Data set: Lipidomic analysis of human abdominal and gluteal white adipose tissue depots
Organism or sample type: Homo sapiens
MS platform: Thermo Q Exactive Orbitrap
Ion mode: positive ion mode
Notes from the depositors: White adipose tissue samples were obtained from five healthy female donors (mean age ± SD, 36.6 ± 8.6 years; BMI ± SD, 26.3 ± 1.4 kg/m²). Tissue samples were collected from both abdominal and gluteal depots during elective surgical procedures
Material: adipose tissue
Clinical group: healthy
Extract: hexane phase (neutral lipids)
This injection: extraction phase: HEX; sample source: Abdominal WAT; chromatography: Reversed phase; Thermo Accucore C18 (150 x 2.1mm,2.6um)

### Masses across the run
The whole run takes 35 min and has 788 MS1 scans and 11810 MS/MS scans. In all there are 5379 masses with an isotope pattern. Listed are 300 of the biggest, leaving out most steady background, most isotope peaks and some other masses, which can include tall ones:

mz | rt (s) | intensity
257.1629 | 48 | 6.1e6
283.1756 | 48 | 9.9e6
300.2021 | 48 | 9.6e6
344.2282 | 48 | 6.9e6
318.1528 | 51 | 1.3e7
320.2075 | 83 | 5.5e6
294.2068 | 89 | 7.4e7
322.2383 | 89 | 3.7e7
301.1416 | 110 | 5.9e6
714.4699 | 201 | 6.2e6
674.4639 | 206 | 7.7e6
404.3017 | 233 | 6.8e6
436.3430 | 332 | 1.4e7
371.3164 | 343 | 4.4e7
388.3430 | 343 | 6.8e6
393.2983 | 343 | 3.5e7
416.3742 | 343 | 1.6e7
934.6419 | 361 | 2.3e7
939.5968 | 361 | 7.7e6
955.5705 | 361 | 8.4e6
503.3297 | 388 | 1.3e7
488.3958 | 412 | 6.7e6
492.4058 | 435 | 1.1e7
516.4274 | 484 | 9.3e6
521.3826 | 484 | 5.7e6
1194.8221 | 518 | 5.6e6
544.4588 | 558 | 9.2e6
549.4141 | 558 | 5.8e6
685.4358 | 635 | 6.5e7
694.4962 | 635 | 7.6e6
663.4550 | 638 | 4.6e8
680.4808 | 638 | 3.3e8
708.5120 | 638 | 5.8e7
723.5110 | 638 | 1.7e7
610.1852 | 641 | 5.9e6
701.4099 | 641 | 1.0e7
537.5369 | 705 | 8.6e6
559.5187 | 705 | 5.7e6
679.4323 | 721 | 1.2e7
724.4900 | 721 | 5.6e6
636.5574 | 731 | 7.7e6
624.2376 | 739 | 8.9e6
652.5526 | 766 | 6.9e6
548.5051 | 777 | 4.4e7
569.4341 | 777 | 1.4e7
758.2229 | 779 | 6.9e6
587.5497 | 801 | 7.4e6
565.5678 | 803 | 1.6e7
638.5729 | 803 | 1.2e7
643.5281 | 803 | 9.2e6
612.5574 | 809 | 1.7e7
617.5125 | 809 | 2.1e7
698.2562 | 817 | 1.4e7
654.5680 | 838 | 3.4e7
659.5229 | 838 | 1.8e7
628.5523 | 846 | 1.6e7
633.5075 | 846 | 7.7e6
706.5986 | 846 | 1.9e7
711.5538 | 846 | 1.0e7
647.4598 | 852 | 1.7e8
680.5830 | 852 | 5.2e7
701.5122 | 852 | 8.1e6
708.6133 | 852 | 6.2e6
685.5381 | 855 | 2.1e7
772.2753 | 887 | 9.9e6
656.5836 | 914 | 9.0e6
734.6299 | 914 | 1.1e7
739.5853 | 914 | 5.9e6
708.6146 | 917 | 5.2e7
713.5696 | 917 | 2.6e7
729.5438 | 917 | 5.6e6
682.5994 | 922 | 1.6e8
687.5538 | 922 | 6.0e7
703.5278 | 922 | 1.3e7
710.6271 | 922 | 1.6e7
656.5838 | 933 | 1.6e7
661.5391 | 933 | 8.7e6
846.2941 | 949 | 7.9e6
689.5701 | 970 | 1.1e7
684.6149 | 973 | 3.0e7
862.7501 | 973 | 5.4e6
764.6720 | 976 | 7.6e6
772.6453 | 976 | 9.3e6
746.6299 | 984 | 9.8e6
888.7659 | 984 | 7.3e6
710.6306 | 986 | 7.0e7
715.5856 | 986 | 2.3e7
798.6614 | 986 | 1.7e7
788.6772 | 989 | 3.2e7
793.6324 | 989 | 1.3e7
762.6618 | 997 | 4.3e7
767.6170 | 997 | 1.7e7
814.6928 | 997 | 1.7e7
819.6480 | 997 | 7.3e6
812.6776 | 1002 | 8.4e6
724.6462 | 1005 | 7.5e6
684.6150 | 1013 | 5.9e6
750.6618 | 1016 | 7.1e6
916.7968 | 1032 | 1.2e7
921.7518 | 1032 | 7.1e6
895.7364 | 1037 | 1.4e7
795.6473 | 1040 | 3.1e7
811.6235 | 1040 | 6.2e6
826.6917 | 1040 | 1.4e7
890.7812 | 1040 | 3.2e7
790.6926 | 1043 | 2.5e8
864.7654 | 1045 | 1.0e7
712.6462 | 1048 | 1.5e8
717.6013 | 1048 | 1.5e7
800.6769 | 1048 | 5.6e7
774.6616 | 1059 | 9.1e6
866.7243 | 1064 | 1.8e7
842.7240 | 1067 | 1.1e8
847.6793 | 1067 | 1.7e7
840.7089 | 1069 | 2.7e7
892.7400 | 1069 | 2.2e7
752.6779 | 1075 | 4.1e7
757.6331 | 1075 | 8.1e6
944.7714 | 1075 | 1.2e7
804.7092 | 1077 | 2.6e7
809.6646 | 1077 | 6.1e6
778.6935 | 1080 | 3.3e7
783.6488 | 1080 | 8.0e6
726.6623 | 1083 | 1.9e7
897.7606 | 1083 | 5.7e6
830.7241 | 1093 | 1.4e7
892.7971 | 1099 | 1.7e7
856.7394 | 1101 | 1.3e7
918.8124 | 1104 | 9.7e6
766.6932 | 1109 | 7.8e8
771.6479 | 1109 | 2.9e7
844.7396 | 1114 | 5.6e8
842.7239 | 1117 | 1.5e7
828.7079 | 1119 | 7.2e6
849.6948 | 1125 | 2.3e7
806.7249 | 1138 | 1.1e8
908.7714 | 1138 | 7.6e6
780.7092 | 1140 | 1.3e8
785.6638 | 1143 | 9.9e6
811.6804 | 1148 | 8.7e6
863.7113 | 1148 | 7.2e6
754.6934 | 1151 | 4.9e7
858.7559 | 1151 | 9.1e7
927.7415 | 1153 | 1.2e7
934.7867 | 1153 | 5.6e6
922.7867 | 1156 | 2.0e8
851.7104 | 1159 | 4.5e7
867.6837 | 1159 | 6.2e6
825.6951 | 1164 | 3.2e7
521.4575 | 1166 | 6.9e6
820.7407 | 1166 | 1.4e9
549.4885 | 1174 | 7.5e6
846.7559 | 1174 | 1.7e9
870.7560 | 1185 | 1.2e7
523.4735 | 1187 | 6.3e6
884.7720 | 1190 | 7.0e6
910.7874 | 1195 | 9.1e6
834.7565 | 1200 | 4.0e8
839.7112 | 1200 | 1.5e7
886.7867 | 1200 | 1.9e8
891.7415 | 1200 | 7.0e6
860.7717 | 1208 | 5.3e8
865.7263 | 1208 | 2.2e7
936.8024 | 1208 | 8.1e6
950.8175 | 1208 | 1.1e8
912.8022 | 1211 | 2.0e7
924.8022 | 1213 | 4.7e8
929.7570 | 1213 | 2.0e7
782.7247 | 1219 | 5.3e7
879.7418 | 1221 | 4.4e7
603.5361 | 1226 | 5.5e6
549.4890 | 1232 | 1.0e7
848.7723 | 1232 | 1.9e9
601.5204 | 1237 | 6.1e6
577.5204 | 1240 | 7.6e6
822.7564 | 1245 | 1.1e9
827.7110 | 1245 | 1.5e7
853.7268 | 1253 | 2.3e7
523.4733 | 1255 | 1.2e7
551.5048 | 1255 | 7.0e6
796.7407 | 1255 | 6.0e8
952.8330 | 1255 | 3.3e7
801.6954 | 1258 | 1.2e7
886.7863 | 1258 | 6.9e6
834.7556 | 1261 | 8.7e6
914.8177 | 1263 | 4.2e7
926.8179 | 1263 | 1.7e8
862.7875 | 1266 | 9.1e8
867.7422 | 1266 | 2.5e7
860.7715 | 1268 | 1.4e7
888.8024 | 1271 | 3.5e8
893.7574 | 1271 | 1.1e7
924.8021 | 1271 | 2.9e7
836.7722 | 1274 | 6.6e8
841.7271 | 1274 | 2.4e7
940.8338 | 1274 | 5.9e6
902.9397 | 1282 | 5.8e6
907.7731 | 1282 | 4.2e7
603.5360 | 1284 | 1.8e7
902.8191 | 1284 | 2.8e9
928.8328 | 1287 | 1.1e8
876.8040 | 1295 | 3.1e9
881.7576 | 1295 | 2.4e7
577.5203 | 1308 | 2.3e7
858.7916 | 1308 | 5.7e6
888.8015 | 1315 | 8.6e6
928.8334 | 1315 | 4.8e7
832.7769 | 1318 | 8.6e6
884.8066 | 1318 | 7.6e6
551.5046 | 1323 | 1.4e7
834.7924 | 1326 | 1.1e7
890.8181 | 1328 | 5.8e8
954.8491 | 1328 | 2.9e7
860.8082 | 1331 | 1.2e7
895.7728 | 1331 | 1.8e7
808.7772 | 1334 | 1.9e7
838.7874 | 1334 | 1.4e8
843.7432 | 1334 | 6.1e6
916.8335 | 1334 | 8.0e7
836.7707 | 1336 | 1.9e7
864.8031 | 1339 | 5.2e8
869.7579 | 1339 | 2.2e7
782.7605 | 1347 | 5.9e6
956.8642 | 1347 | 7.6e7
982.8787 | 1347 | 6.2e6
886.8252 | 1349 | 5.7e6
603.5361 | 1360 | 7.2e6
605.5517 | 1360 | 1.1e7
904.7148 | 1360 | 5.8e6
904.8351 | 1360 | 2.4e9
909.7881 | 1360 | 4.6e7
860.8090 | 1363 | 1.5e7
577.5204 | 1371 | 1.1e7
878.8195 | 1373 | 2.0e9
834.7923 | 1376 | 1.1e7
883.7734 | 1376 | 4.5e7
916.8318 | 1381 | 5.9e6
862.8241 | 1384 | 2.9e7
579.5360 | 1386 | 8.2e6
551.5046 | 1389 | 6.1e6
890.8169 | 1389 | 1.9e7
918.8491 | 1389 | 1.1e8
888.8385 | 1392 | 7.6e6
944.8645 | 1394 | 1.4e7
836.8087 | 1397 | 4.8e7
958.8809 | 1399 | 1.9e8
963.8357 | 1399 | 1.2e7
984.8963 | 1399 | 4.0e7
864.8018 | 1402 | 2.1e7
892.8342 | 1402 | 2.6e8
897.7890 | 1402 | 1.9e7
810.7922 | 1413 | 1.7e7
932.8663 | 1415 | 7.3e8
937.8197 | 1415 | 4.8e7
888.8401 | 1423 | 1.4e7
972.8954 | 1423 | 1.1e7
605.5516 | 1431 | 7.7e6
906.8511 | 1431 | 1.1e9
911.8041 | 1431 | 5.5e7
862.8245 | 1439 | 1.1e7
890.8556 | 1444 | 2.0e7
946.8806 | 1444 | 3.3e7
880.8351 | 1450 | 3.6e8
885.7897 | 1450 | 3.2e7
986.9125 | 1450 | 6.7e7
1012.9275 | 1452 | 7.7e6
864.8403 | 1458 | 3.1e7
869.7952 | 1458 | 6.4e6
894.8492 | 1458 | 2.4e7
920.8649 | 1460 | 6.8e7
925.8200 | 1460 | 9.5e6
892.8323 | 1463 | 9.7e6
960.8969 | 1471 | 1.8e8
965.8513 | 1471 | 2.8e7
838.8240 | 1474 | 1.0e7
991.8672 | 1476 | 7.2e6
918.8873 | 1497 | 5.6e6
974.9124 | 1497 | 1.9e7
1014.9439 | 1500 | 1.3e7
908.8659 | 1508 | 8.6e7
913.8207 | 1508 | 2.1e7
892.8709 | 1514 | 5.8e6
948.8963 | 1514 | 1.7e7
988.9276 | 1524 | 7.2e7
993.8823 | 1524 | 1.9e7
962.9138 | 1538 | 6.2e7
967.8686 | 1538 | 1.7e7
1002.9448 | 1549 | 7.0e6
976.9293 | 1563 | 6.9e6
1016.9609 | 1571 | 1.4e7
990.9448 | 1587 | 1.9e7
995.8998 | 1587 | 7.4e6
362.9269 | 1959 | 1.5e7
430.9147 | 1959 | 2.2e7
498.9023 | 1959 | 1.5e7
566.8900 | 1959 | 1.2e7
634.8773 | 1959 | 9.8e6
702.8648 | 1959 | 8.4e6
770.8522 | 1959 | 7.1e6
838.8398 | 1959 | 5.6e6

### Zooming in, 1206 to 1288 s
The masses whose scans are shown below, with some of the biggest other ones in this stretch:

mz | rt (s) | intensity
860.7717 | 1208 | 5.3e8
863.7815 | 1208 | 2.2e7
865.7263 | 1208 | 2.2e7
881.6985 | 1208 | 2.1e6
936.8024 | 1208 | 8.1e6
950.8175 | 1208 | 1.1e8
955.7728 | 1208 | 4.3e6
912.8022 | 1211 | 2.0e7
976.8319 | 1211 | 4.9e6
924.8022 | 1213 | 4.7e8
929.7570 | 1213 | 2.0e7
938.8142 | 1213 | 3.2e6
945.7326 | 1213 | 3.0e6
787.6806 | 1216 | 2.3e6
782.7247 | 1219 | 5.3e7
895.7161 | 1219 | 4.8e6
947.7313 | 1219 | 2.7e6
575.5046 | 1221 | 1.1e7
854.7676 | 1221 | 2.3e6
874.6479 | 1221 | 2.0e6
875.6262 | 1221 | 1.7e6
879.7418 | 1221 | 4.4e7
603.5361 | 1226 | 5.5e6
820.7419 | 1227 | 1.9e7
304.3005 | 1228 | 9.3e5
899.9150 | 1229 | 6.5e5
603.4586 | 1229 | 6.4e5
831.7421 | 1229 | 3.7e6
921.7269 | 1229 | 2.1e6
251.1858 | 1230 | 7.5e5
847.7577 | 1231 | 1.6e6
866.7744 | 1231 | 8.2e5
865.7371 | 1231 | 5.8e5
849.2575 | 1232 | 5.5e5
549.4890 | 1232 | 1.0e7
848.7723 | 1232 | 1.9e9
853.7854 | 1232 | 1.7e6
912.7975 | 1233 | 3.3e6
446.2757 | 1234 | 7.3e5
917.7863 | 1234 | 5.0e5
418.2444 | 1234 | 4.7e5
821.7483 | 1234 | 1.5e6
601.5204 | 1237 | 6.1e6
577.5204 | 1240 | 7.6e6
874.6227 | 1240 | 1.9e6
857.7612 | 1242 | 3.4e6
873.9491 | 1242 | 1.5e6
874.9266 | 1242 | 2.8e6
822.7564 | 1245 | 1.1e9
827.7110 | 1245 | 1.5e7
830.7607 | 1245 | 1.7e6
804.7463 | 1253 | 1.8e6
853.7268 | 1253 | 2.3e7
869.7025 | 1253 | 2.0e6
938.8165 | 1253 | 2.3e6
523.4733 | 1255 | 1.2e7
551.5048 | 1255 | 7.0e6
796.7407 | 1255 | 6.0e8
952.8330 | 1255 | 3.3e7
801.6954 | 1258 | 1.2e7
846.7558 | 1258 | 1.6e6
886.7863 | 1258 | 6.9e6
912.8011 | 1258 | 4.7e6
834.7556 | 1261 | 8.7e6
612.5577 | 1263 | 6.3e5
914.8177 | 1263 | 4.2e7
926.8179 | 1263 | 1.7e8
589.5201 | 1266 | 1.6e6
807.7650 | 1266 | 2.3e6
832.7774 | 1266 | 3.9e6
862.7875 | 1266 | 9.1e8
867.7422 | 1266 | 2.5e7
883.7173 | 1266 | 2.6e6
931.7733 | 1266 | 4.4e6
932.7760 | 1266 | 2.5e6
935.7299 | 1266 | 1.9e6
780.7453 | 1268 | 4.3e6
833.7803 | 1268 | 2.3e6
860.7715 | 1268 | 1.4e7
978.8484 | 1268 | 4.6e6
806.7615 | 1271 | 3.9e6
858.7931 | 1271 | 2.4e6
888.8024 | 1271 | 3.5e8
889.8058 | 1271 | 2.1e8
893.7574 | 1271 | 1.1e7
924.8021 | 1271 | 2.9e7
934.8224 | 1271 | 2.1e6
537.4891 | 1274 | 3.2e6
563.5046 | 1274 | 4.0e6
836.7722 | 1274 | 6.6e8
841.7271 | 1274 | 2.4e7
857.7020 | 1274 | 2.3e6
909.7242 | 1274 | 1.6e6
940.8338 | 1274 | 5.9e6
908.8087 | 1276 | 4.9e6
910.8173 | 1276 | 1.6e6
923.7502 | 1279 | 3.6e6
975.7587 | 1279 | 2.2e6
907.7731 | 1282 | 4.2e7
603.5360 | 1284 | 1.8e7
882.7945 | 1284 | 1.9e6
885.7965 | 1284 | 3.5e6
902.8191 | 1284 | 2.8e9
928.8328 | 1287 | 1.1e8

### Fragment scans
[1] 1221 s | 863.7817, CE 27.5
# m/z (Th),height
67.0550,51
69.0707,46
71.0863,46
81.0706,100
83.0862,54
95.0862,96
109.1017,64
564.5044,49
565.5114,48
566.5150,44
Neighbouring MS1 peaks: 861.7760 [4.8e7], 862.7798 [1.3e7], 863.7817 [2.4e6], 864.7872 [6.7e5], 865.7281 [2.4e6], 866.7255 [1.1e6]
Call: Composition C53H103N2O6+; not identified further. Another ion of the same compound would help confirm this. Estimated probability 0.98.
Fragment ions:
109.1017 C8H13+
95.0862 C7H11+
83.0862 C6H11+
81.0706 C6H9+
71.0863 C5H11+
69.0707 C5H9+
67.0550 C5H7+

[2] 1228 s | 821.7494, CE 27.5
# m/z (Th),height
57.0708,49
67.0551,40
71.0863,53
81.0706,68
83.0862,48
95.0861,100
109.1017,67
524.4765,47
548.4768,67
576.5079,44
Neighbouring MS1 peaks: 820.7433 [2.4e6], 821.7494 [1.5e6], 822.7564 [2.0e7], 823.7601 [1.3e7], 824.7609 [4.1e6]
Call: Small ions: 109.1017 C8H13+, 95.0861 C7H11+, 83.0862 C6H11+, 81.0706 C6H9+, 71.0863 C5H11+, 67.0551 C5H7+, 57.0708 C4H9+.

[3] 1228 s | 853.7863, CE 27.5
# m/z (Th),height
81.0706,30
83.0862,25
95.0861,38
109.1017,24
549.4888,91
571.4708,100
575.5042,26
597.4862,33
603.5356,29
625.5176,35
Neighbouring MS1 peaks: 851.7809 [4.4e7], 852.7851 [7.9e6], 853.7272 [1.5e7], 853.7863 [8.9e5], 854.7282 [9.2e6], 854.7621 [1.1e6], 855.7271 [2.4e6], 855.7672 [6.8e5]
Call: Small ions: 109.1017 C8H13+, 95.0861 C7H11+, 83.0862 C6H11+, 81.0706 C6H9+. The spectrum may be mixed.

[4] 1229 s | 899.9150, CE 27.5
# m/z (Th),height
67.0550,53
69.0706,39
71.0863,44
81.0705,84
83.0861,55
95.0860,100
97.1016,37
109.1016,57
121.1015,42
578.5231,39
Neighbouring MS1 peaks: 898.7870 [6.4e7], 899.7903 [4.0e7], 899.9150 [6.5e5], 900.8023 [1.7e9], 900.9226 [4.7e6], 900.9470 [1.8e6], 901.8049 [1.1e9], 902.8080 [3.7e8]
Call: Small ions: 109.1016 C8H13+, 97.1016 C7H13+, 95.0860 C7H11+, 83.0861 C6H11+, 81.0705 C6H9+, 71.0863 C5H11+, 69.0706 C5H9+, 67.0550 C5H7+. The spectrum may be mixed.

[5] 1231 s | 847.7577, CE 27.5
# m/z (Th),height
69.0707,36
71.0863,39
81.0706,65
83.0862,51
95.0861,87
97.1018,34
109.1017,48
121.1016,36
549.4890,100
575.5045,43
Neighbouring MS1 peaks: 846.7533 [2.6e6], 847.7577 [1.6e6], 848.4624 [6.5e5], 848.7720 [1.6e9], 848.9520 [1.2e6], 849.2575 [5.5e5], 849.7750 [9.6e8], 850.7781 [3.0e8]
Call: Best ion formula, uncertain: C53H100NO6+.

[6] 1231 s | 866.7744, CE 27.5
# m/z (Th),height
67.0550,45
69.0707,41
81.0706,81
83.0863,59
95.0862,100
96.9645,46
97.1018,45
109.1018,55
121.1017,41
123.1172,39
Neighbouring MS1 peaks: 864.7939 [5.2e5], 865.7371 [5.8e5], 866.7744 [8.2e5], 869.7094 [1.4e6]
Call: Small ions: 109.1018 C8H13+, 97.1018 C7H13+, 95.0862 C7H11+, 83.0863 C6H11+, 81.0706 C6H9+, 69.0707 C5H9+, 67.0550 C5H7+.

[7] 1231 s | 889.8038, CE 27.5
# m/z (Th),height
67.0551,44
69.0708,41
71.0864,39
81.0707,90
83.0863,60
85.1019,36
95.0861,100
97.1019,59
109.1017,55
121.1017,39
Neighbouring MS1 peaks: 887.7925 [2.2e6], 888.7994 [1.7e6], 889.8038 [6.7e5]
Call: Best ion formula, uncertain: C56H106NO6+.

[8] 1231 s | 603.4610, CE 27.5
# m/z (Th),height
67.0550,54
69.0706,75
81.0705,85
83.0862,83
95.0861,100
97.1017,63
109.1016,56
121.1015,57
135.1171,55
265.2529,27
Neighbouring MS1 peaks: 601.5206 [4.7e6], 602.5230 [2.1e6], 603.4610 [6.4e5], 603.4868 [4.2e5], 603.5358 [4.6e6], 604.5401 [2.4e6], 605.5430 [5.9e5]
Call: Best ion formula, uncertain: C35H64NaO6+. The call may need more than this one scan. Estimated probability 0.57. The spectrum may be mixed.
Fragment ions:
109.1016 C8H13+
97.1017 C7H13+
95.0861 C7H11+
83.0862 C6H11+
81.0705 C6H9+
69.0706 C5H9+
67.0550 C5H7+

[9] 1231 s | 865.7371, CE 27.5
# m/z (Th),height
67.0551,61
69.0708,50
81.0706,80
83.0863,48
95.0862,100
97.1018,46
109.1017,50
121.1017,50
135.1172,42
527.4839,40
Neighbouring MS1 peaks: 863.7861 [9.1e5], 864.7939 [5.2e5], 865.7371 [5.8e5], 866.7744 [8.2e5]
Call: Small ions: 109.1017 C8H13+, 97.1018 C7H13+, 95.0862 C7H11+, 83.0863 C6H11+, 81.0706 C6H9+, 69.0708 C5H9+, 67.0551 C5H7+.

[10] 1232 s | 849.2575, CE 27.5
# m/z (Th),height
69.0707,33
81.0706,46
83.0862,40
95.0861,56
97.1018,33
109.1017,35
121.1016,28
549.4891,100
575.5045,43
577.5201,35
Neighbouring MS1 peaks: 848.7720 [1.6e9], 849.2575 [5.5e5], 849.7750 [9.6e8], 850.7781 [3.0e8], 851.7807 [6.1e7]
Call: Small ions: 109.1017 C8H13+, 97.1018 C7H13+, 95.0861 C7H11+, 83.0862 C6H11+, 81.0706 C6H9+, 69.0707 C5H9+. The spectrum may be mixed.

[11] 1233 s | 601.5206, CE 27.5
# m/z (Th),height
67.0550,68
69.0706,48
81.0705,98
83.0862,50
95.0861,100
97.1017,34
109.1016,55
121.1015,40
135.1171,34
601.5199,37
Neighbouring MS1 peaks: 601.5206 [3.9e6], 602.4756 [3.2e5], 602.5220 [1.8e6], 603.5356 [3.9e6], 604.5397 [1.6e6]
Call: Composition C39H69O4+; not identified further. Estimated probability 0.99. Class: Glycerolipids.
Fragment ions:
601.5199 C39H69O4+ (precursor)
109.1016 C8H13+
97.1017 C7H13+
95.0861 C7H11+
83.0862 C6H11+
81.0705 C6H9+
69.0706 C5H9+
67.0550 C5H7+

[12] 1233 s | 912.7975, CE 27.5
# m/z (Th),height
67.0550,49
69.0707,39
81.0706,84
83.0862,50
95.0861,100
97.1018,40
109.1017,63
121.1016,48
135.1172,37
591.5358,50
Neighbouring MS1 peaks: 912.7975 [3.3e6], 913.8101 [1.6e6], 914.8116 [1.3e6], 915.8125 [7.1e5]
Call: Composition C56H107NNaO6+; not identified further. Another ion of the same compound would help confirm this. Estimated probability 0.93.
Fragment ions:
109.1017 C8H13+
97.1018 C7H13+
95.0861 C7H11+
83.0862 C6H11+
81.0706 C6H9+
69.0707 C5H9+
67.0550 C5H7+

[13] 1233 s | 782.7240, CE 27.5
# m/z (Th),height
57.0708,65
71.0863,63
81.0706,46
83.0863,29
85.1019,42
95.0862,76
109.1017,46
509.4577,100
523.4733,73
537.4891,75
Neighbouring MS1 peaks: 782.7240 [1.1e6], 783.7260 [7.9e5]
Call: [M+NH4]+ of TG 45:0, C48H92O6 (rule-based lipid annotation). Sum composition; the individual chains are not resolved.
Fragment ions:
537.4891 C34H65O4+
523.4733 C33H63O4+
509.4577 C32H61O4+
109.1017 C8H13+
95.0862 C7H11+
85.1019 C6H13+
83.0863 C6H11+
81.0706 C6H9+
71.0863 C5H11+
57.0708 C4H9+

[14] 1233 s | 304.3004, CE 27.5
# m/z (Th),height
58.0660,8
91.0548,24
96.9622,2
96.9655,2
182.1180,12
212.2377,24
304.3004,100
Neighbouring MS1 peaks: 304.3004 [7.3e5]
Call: Benzododecinium, CCCCCCCCCCCC[N+](C)(C)Cc1ccccc1 or a close isomer (C21H38N, [M]+). Estimated probability 0.98. Class: Benzene and substituted derivatives.
Fragment ions:
304.3004 C21H38N+ (precursor)
212.2377 C14H30N+
91.0548 C7H7+
58.0660 C3H8N+

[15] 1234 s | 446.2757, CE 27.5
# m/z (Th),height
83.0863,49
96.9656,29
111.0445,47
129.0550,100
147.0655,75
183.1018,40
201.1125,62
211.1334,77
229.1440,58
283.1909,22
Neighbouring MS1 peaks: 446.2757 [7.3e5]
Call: Ion C22H40NO8+, likely [M+NH4]+ of C22H36O8; structure open. Estimated probability 0.91.
Structure candidates for C22H36O8 [M+NH4]+, most likely first:
O=C1CCCCC(=O)OCCCCOC(=O)CCCCC(=O)OCCCCCCO1 (in silico): 0.09
CC1(C)COC(=O)CCCCC(=O)OCC(C)(C)COC(=O)CCCCC(=O)OC1: 0.04
O=C1CCCCCCC(=O)OCCCCOC(=O)CCCCC(=O)OCCCCO1 (in silico): 0.03
other: 0.84
Fragment ions:
283.1909 C16H27O4+
229.1440 C12H21O4+
211.1334 C12H19O3+
201.1125 C10H17O4+
183.1018 C10H15O3+
147.0655 C6H11O4+
129.0550 C6H9O3+
111.0445 C6H7O2+
83.0863 C6H11+

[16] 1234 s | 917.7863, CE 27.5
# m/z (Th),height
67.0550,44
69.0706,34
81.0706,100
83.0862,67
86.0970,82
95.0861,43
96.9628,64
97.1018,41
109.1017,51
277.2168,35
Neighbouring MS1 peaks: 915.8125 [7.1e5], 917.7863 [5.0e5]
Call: Small ions: 109.1017 C8H13+, 97.1018 C7H13+, 95.0861 C7H11+, 86.0970 C5H12N+, 83.0862 C6H11+, 81.0706 C6H9+, 69.0706 C5H9+, 67.0550 C5H7+.

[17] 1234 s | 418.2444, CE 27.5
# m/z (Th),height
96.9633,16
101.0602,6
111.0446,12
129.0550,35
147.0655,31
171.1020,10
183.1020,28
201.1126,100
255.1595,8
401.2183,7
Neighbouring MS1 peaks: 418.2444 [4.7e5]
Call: Composition C20H36NO8+; not identified further. Estimated probability 1.00.
Fragment ions:
401.2183 C20H33O8+
255.1595 C14H23O4+
201.1126 C10H17O4+
183.1020 C10H15O3+
171.1020 C9H15O3+
147.0655 C6H11O4+
129.0550 C6H9O3+
111.0446 C6H7O2+
101.0602 C5H9O2+

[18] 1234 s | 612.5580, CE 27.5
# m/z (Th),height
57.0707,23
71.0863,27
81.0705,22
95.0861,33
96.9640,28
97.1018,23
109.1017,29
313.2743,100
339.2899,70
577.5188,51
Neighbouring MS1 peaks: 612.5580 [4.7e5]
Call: Lipid: DG 16:0_18:1 (C37H70O5, [M+NH4]+). Chain lengths come from the fragments; sn-positions and double-bond positions are open.
Fragment ions:
339.2899 C21H39O3+
313.2743 C19H37O3+
109.1017 C8H13+
97.1018 C7H13+
95.0861 C7H11+
81.0705 C6H9+
71.0863 C5H11+
57.0707 C4H9+

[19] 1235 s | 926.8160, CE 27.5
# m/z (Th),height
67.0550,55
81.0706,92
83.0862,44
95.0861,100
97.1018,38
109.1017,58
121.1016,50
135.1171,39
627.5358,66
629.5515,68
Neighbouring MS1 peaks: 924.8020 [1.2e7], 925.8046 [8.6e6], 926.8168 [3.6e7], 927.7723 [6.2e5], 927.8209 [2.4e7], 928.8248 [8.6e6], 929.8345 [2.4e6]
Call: triacylglycerol; TG 56:5; C59H104O6; [M+NH4]+.
Fragment ions:
629.5515 C41H73O4+
627.5358 C41H71O4+
109.1017 C8H13+
97.1018 C7H13+
95.0861 C7H11+
83.0862 C6H11+
81.0706 C6H9+
67.0550 C5H7+

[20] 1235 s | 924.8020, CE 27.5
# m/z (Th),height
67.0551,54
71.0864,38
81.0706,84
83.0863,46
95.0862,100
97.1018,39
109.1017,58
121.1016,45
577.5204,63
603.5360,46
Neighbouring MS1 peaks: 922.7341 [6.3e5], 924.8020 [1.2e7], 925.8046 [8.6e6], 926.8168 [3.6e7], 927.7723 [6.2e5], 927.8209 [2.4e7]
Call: [M+NH4]+ of TG 56:6, C59H102O6 (rule-based lipid annotation).
Fragment ions:
603.5360 C39H71O4+
577.5204 C37H69O4+
109.1017 C8H13+
97.1018 C7H13+
95.0862 C7H11+
83.0863 C6H11+
81.0706 C6H9+
71.0864 C5H11+
67.0551 C5H7+

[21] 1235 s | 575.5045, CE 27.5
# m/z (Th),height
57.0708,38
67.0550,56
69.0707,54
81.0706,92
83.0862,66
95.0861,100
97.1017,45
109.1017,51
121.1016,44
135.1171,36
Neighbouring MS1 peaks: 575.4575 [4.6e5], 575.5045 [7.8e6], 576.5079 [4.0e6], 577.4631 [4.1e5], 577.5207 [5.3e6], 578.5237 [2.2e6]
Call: Composition C37H67O4+; not identified further. Estimated probability 1.00. Class: Glycerolipids.
Fragment ions:
109.1017 C8H13+
97.1017 C7H13+
95.0861 C7H11+
83.0862 C6H11+
81.0706 C6H9+
69.0707 C5H9+
67.0550 C5H7+
57.0708 C4H9+

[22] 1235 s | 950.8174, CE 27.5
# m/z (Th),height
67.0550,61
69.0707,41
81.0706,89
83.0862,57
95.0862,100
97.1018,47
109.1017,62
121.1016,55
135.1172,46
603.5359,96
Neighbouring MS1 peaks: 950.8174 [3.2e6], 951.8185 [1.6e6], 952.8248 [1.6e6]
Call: [M+NH4]+ of TG 58:7, C61H104O6 (rule-based lipid annotation).
Fragment ions:
603.5359 C39H71O4+
109.1017 C8H13+
97.1018 C7H13+
95.0862 C7H11+
83.0862 C6H11+
81.0706 C6H9+
69.0707 C5H9+
67.0550 C5H7+

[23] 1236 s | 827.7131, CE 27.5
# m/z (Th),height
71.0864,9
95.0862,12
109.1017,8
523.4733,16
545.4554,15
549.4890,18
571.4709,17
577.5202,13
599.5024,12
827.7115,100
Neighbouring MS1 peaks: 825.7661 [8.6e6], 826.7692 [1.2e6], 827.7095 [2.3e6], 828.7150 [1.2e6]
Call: Ion C51H96NaO6+, likely [M+Na]+ of C51H96O6; structure open. Estimated probability 0.93. Class: Glycerolipids.
Fragment ions:
827.7115 C51H96NaO6+ (precursor)
599.5024 C37H68NaO4+
571.4709 C35H64NaO4+
545.4554 C33H62NaO4+
109.1017 C8H13+
95.0862 C7H11+
71.0864 C5H11+

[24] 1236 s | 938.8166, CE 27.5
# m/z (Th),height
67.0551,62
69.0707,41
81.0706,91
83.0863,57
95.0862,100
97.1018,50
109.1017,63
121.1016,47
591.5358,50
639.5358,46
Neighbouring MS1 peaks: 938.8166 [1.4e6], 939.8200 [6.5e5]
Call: triacylglycerol; TG 57:6; C60H104O6; [M+NH4]+. Only the total of carbons and double bonds is known.
Fragment ions:
639.5358 C42H71O4+
591.5358 C38H71O4+
109.1017 C8H13+
97.1018 C7H13+
95.0862 C7H11+
83.0863 C6H11+
81.0706 C6H9+
69.0707 C5H9+
67.0551 C5H7+

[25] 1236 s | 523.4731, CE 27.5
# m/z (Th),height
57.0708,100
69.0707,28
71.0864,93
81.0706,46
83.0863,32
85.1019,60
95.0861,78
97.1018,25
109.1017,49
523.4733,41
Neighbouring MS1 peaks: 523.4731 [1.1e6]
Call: Ion C33H63O4+, likely [M+H-H2O]+ of C33H64O5; structure open. Estimated probability 0.94. Class: Glycerolipids.
Fragment ions:
523.4733 C33H63O4+ (precursor)
109.1017 C8H13+
97.1018 C7H13+
95.0861 C7H11+
85.1019 C6H13+
83.0863 C6H11+
81.0706 C6H9+
71.0864 C5H11+
69.0707 C5H9+
57.0708 C4H9+

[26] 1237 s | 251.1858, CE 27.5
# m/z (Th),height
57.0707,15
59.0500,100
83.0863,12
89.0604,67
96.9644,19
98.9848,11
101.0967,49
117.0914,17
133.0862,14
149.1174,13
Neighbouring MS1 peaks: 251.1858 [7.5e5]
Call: Ion C12H27O5+, likely [M+H]+ of C12H26O5; structure open. Estimated probability 0.98.
Fragment ions:
149.1174 C7H17O3+
133.0862 C6H13O3+
117.0914 C6H13O2+
101.0967 C6H13O+
89.0604 C4H9O2+
83.0863 C6H11+
59.0500 C3H7O+
57.0707 C4H9+

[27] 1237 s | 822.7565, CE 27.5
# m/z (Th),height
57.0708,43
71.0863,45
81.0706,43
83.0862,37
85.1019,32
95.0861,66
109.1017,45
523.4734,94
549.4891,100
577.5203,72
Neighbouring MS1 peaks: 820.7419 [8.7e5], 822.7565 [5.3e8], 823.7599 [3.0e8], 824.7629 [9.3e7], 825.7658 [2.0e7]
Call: Appears at about the same time as scan 23, and together they fit one molecule, C51H96O6, as [M+Na]+ there and [M+NH4]+ here. Lipid: TG 48:1 (C51H96O6, [M+NH4]+).
Fragment ions:
577.5203 C37H69O4+
549.4891 C35H65O4+
523.4734 C33H63O4+
109.1017 C8H13+
95.0861 C7H11+
85.1019 C6H13+
83.0862 C6H11+
81.0706 C6H9+
71.0863 C5H11+
57.0708 C4H9+

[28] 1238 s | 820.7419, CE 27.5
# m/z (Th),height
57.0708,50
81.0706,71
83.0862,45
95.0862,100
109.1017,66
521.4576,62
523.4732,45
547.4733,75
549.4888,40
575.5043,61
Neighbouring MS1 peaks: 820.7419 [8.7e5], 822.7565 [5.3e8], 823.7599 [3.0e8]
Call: Lipid: TG 48:2 (C51H94O6, [M+NH4]+).
Fragment ions:
575.5043 C37H67O4+
549.4888 C35H65O4+
547.4733 C35H63O4+
523.4732 C33H63O4+
521.4576 C33H61O4+
109.1017 C8H13+
95.0862 C7H11+
83.0862 C6H11+
81.0706 C6H9+
57.0708 C4H9+

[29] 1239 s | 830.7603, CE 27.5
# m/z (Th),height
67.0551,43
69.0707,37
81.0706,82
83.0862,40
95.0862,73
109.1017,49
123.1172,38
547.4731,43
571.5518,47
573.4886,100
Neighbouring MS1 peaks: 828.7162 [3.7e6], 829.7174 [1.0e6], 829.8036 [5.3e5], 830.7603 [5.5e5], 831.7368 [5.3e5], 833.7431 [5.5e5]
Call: Composition C53H100NO5+; not identified further. Estimated probability 0.95.
Fragment ions:
573.4886 C37H65O4+
547.4731 C35H63O4+
109.1017 C8H13+
95.0862 C7H11+
83.0862 C6H11+
81.0706 C6H9+
69.0707 C5H9+
67.0551 C5H7+

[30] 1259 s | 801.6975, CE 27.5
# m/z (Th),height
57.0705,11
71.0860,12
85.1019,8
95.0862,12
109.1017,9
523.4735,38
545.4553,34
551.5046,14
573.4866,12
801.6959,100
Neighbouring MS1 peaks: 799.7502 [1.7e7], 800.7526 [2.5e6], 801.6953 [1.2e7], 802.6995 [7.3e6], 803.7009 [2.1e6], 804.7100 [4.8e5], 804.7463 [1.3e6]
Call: Ion C49H94NaO6+, likely [M+Na]+ of C49H94O6; structure open. Estimated probability 0.93. Class: Glycerolipids.
Fragment ions:
801.6959 C49H94NaO6+ (precursor)
573.4866 C35H66NaO4+
545.4553 C33H62NaO4+
109.1017 C8H13+
95.0862 C7H11+
85.1019 C6H13+
71.0860 C5H11+
57.0705 C4H9+

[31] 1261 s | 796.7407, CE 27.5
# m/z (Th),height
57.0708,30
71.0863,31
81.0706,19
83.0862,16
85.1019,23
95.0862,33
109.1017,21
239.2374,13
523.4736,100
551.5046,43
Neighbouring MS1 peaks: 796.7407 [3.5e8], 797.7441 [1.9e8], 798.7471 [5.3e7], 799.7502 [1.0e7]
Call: Elutes with scan 30, and together they fit one molecule, C49H94O6, as [M+Na]+ there and [M+NH4]+ here. Level 3: TG 46:0 | C49H94O6 | [M+NH4]+. Only the total of carbons and double bonds is known.
Fragment ions:
551.5046 C35H67O4+
523.4736 C33H63O4+
239.2374 C16H31O+
109.1017 C8H13+
95.0862 C7H11+
85.1019 C6H13+
83.0862 C6H11+
81.0706 C6H9+
71.0863 C5H11+
57.0708 C4H9+

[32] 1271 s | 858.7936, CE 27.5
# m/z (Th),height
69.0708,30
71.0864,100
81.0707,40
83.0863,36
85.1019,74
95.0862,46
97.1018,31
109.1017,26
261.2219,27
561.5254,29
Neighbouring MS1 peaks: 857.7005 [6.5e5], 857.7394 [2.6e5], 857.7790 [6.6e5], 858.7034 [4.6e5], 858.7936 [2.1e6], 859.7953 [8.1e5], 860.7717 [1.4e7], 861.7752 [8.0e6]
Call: Best ion formula, uncertain: C55H104NO5+. Estimated probability 0.69.
Fragment ions:
561.5254 C37H69O3+
261.2219 C18H29O+
109.1017 C8H13+
97.1018 C7H13+
95.0862 C7H11+
85.1019 C6H13+
83.0863 C6H11+
81.0707 C6H9+
71.0864 C5H11+
69.0708 C5H9+

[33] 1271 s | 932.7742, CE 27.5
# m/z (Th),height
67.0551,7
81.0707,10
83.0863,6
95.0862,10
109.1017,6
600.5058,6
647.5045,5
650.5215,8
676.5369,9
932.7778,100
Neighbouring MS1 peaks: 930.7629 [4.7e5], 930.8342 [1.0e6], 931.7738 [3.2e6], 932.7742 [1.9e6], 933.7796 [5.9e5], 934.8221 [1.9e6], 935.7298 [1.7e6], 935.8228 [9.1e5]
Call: Best ion formula, uncertain: C59H104NaO6+.

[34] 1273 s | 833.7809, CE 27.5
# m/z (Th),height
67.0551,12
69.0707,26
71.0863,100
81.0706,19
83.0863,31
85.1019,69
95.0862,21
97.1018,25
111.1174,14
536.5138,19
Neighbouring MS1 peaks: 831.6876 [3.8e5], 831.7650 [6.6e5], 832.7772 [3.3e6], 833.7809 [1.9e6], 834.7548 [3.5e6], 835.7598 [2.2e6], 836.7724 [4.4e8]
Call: Best ion formula, uncertain: C53H102NO5+.

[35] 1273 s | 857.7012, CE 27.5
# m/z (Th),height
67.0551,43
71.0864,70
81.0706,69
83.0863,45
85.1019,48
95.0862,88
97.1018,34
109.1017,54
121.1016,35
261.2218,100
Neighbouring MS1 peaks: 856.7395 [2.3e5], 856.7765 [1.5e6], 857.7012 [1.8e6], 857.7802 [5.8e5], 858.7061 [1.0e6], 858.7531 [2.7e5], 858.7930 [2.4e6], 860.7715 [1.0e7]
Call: Best ion formula, uncertain: C52H98KO6+.
Fragment ions:
261.2218 C18H29O+
109.1017 C8H13+
97.1018 C7H13+
95.0862 C7H11+
85.1019 C6H13+
83.0863 C6H11+
81.0706 C6H9+
71.0864 C5H11+
67.0551 C5H7+

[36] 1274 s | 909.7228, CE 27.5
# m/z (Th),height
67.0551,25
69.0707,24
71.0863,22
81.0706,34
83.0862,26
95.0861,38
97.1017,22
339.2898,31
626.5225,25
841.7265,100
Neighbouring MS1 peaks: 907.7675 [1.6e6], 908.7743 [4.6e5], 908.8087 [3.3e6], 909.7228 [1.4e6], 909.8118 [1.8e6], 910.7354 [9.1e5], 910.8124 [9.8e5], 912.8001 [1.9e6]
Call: Small ions: 97.1017 C7H13+, 95.0861 C7H11+, 83.0862 C6H11+, 81.0706 C6H9+, 71.0863 C5H11+, 69.0707 C5H9+, 67.0551 C5H7+. The spectrum may be mixed.

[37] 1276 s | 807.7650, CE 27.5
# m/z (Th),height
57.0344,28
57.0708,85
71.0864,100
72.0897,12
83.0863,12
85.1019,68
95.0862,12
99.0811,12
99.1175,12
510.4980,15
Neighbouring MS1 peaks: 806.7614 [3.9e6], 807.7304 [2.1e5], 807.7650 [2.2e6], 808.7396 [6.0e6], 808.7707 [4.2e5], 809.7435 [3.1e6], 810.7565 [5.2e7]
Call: Best ion formula, uncertain: C51H100NO5+.

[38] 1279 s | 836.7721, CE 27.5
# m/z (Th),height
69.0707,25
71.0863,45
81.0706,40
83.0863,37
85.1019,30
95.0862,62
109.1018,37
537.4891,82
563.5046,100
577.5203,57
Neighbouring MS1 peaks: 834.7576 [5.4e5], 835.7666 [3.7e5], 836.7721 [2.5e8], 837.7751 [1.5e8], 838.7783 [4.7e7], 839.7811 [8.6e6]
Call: Elutes with scan 35, and together they fit one molecule, C52H98O6, as [M+K]+ there and [M+NH4]+ here. triacylglycerol; TG 49:1; C52H98O6; [M+NH4]+.
Fragment ions:
577.5203 C37H69O4+
563.5046 C36H67O4+
537.4891 C34H65O4+
109.1018 C8H13+
95.0862 C7H11+
85.1019 C6H13+
83.0863 C6H11+
81.0706 C6H9+
71.0863 C5H11+
69.0707 C5H9+

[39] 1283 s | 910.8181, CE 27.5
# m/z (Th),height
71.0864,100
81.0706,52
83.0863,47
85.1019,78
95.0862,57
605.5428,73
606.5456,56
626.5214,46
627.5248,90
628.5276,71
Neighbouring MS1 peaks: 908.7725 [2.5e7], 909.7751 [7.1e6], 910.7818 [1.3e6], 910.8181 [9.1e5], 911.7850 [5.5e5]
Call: Small ions: 95.0862 C7H11+, 85.1019 C6H13+, 83.0863 C6H11+, 81.0706 C6H9+, 71.0864 C5H11+. The spectrum may be mixed.

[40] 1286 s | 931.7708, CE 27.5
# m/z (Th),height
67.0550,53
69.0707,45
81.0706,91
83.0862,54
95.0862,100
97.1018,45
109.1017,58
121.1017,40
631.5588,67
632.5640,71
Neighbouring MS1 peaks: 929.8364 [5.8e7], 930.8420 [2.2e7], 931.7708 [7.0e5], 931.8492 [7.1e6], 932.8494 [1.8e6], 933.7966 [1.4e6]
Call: This mass peaks at the same time as that of scan 19, and the two masses fit one molecule, C59H104O6, as [M+NH4]+ there and [M+Na]+ here. That would make the ion C59H104NaO6+.
Fragment ions:
109.1017 C8H13+
97.1018 C7H13+
95.0862 C7H11+
83.0862 C6H11+
81.0706 C6H9+
69.0707 C5H9+
67.0550 C5H7+

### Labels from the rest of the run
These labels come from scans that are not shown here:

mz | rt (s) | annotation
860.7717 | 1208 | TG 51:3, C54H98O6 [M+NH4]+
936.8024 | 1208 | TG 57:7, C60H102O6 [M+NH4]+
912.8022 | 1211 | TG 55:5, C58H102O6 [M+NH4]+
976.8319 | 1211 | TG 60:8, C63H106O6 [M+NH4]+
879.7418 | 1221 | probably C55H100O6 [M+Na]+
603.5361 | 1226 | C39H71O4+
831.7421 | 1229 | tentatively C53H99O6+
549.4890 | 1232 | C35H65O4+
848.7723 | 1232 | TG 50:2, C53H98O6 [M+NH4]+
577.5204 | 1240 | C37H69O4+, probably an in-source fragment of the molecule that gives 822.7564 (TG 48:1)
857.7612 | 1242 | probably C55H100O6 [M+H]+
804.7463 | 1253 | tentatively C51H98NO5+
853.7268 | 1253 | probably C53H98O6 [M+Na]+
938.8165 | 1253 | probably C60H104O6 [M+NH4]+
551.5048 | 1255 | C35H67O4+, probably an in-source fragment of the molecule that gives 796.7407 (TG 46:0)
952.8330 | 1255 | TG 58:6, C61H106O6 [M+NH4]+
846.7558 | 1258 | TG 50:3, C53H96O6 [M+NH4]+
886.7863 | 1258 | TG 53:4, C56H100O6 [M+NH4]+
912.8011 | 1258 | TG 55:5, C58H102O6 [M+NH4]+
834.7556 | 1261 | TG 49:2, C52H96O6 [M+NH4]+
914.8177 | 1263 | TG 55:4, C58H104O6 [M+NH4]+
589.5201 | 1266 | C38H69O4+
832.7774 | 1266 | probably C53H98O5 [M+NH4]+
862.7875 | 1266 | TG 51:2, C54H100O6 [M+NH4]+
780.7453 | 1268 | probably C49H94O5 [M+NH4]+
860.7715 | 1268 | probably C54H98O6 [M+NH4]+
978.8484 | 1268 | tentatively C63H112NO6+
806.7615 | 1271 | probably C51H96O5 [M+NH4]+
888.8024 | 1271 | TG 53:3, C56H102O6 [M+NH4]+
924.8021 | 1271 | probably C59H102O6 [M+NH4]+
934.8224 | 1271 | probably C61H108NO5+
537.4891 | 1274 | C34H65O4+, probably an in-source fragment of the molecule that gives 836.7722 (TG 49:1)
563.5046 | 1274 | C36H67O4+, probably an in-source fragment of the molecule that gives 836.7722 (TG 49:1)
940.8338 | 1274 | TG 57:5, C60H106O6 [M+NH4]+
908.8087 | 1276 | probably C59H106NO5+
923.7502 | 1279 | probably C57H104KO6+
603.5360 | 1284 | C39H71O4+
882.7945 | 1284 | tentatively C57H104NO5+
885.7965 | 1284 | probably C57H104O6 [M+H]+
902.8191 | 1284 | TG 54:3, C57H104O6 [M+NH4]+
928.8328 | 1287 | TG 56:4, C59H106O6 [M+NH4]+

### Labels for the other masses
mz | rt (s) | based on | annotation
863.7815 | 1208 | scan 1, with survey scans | probably an isotope peak of 860.7717, and not the ion that its scan alone suggests
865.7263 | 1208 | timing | probably [M+Na]+ of the molecule that gives 860.7717 (TG 51:3)
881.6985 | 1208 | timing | probably [M+K]+ of the molecule that gives 860.7717 (TG 51:3)
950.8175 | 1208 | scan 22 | TG 58:7, C61H104O6 [M+NH4]+
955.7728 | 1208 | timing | probably [M+Na]+ of the molecule that gives 950.8175 (TG 58:7)
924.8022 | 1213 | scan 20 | TG 56:6, C59H102O6 [M+NH4]+
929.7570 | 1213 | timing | probably [M+Na]+ of the molecule that gives 924.8022 (TG 56:6)
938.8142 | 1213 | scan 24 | TG 57:6, C60H104O6 [M+NH4]+
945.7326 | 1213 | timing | probably [M+K]+ of the molecule that gives 924.8022 (TG 56:6)
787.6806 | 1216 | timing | probably [M+Na]+ of the molecule that gives 782.7247 (TG 45:0)
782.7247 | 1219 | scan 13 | TG 45:0, C48H92O6 [M+NH4]+
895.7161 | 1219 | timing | probably [M+K]+ of the molecule that gives 879.7418 (C55H100O6)
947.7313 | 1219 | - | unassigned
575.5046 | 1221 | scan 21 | C37H67O4+
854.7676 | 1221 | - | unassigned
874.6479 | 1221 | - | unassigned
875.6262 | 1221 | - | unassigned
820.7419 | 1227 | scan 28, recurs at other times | TG 48:2, C51H94O6 [M+NH4]+ (perhaps background, or a peak's tail)
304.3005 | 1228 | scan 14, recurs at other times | Benzododecinium or an isomer, C21H38N [M]+, usually a lab contaminant (perhaps background, or a peak's tail)
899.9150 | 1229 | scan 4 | unassigned
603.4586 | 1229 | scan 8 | tentatively C35H64NaO6+ (the spectrum may be mixed)
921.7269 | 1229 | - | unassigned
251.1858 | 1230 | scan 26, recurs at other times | probably C12H26O5 [M+H]+ (perhaps background, or a peak's tail)
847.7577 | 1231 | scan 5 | perhaps an isotope peak of C53H100NO6+
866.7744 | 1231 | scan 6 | unassigned
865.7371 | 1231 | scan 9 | unassigned
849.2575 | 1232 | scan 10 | unassigned
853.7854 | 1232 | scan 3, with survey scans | probably an isotope peak of 848.7723
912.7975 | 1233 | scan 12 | probably C56H107NNaO6+
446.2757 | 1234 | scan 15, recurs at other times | probably C22H36O8 [M+NH4]+ (perhaps background, or a peak's tail)
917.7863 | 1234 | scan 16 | unassigned
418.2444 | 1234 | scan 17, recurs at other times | C20H36NO8+ (perhaps background, or a peak's tail)
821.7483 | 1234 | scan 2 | unassigned
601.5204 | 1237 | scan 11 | C39H69O4+
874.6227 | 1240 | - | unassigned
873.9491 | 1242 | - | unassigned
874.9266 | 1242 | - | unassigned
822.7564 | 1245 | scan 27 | TG 48:1, C51H96O6 [M+NH4]+
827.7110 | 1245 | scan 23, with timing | probably [M+Na]+ of the molecule that gives 822.7564 (TG 48:1)
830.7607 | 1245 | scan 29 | C53H100NO5+
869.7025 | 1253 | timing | probably [M+K]+ of the molecule that gives 853.7268 (C53H98O6)
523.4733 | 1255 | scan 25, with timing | C33H63O4+, probably an in-source fragment of the molecule that gives 796.7407 (TG 46:0)
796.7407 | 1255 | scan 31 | TG 46:0, C49H94O6 [M+NH4]+
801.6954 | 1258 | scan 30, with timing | probably [M+Na]+ of the molecule that gives 796.7407 (TG 46:0)
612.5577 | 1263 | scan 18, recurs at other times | DG 16:0_18:1, C37H70O5 [M+NH4]+ (perhaps background, or a peak's tail)
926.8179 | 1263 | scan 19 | TG 56:5, C59H104O6 [M+NH4]+
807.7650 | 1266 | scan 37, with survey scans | probably an isotope peak of 806.7615
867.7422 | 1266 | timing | probably [M+Na]+ of the molecule that gives 862.7875 (TG 51:2)
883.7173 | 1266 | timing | probably [M+K]+ of the molecule that gives 862.7875 (TG 51:2)
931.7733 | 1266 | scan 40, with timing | probably [M+Na]+ of the molecule that gives 926.8179 (TG 56:5)
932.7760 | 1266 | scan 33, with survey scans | probably an isotope peak of 931.7733
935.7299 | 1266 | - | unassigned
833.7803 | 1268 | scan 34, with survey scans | probably an isotope peak of 832.7774
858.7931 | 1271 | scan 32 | tentatively C55H104NO5+
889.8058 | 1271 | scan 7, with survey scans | probably an isotope peak of 888.8024
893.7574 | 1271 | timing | probably [M+Na]+ of the molecule that gives 888.8024 (TG 53:3)
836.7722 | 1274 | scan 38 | TG 49:1, C52H98O6 [M+NH4]+
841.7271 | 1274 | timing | probably [M+Na]+ of the molecule that gives 836.7722 (TG 49:1)
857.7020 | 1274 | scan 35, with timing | probably [M+K]+ of the molecule that gives 836.7722 (TG 49:1)
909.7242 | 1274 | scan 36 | unassigned
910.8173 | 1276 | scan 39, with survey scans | probably an isotope peak of 908.8087
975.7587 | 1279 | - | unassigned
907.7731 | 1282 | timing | probably [M+Na]+ of the molecule that gives 902.8191 (TG 54:3)

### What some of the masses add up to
- At 1208 s, 2 masses probably come from one molecule, TG 58:7 (C61H104O6): 950.8175 [M+NH4]+ and 955.7728 [M+Na]+.
- At 1208 s, 3 masses probably come from one molecule, TG 51:3 (C54H98O6): 860.7717 [M+NH4]+, 865.7263 [M+Na]+ and 881.6985 [M+K]+.
- At 1213 s, 3 masses probably come from one molecule, TG 56:6 (C59H102O6): 924.8022 [M+NH4]+, 929.7570 [M+Na]+ and 945.7326 [M+K]+.
- At 1219 s, 2 masses probably come from one molecule, TG 45:0 (C48H92O6): 782.7247 [M+NH4]+ and 787.6806 [M+Na]+.
- At 1221 s, 2 masses probably come from one molecule, C55H100O6: 879.7418 [M+Na]+ and 895.7161 [M+K]+.
- At 1245 s, 3 masses probably come from one molecule, TG 48:1 (C51H96O6): 822.7564 [M+NH4]+, 827.7110 [M+Na]+ and 577.5204 fragment.
- At 1253 s, 2 masses probably come from one molecule, C53H98O6: 853.7268 [M+Na]+ and 869.7025 [M+K]+.
- At 1255 s, 4 masses probably come from one molecule, TG 46:0 (C49H94O6): 796.7407 [M+NH4]+, 801.6954 [M+Na]+, 523.4733 fragment and 551.5048 fragment.
- At 1263 s, 2 masses probably come from one molecule, TG 56:5 (C59H104O6): 926.8179 [M+NH4]+ and 931.7733 [M+Na]+.
- At 1266 s, 3 masses probably come from one molecule, TG 51:2 (C54H100O6): 862.7875 [M+NH4]+, 867.7422 [M+Na]+ and 883.7173 [M+K]+.
- At 1271 s, 2 masses probably come from one molecule, TG 53:3 (C56H102O6): 888.8024 [M+NH4]+ and 893.7574 [M+Na]+.
- At 1274 s, 5 masses probably come from one molecule, TG 49:1 (C52H98O6): 836.7722 [M+NH4]+, 841.7271 [M+Na]+, 857.7020 [M+K]+, 537.4891 fragment and 563.5046 fragment.
- At 1284 s, 2 masses probably come from one molecule, TG 54:3 (C57H104O6): 902.8191 [M+NH4]+ and 907.7731 [M+Na]+.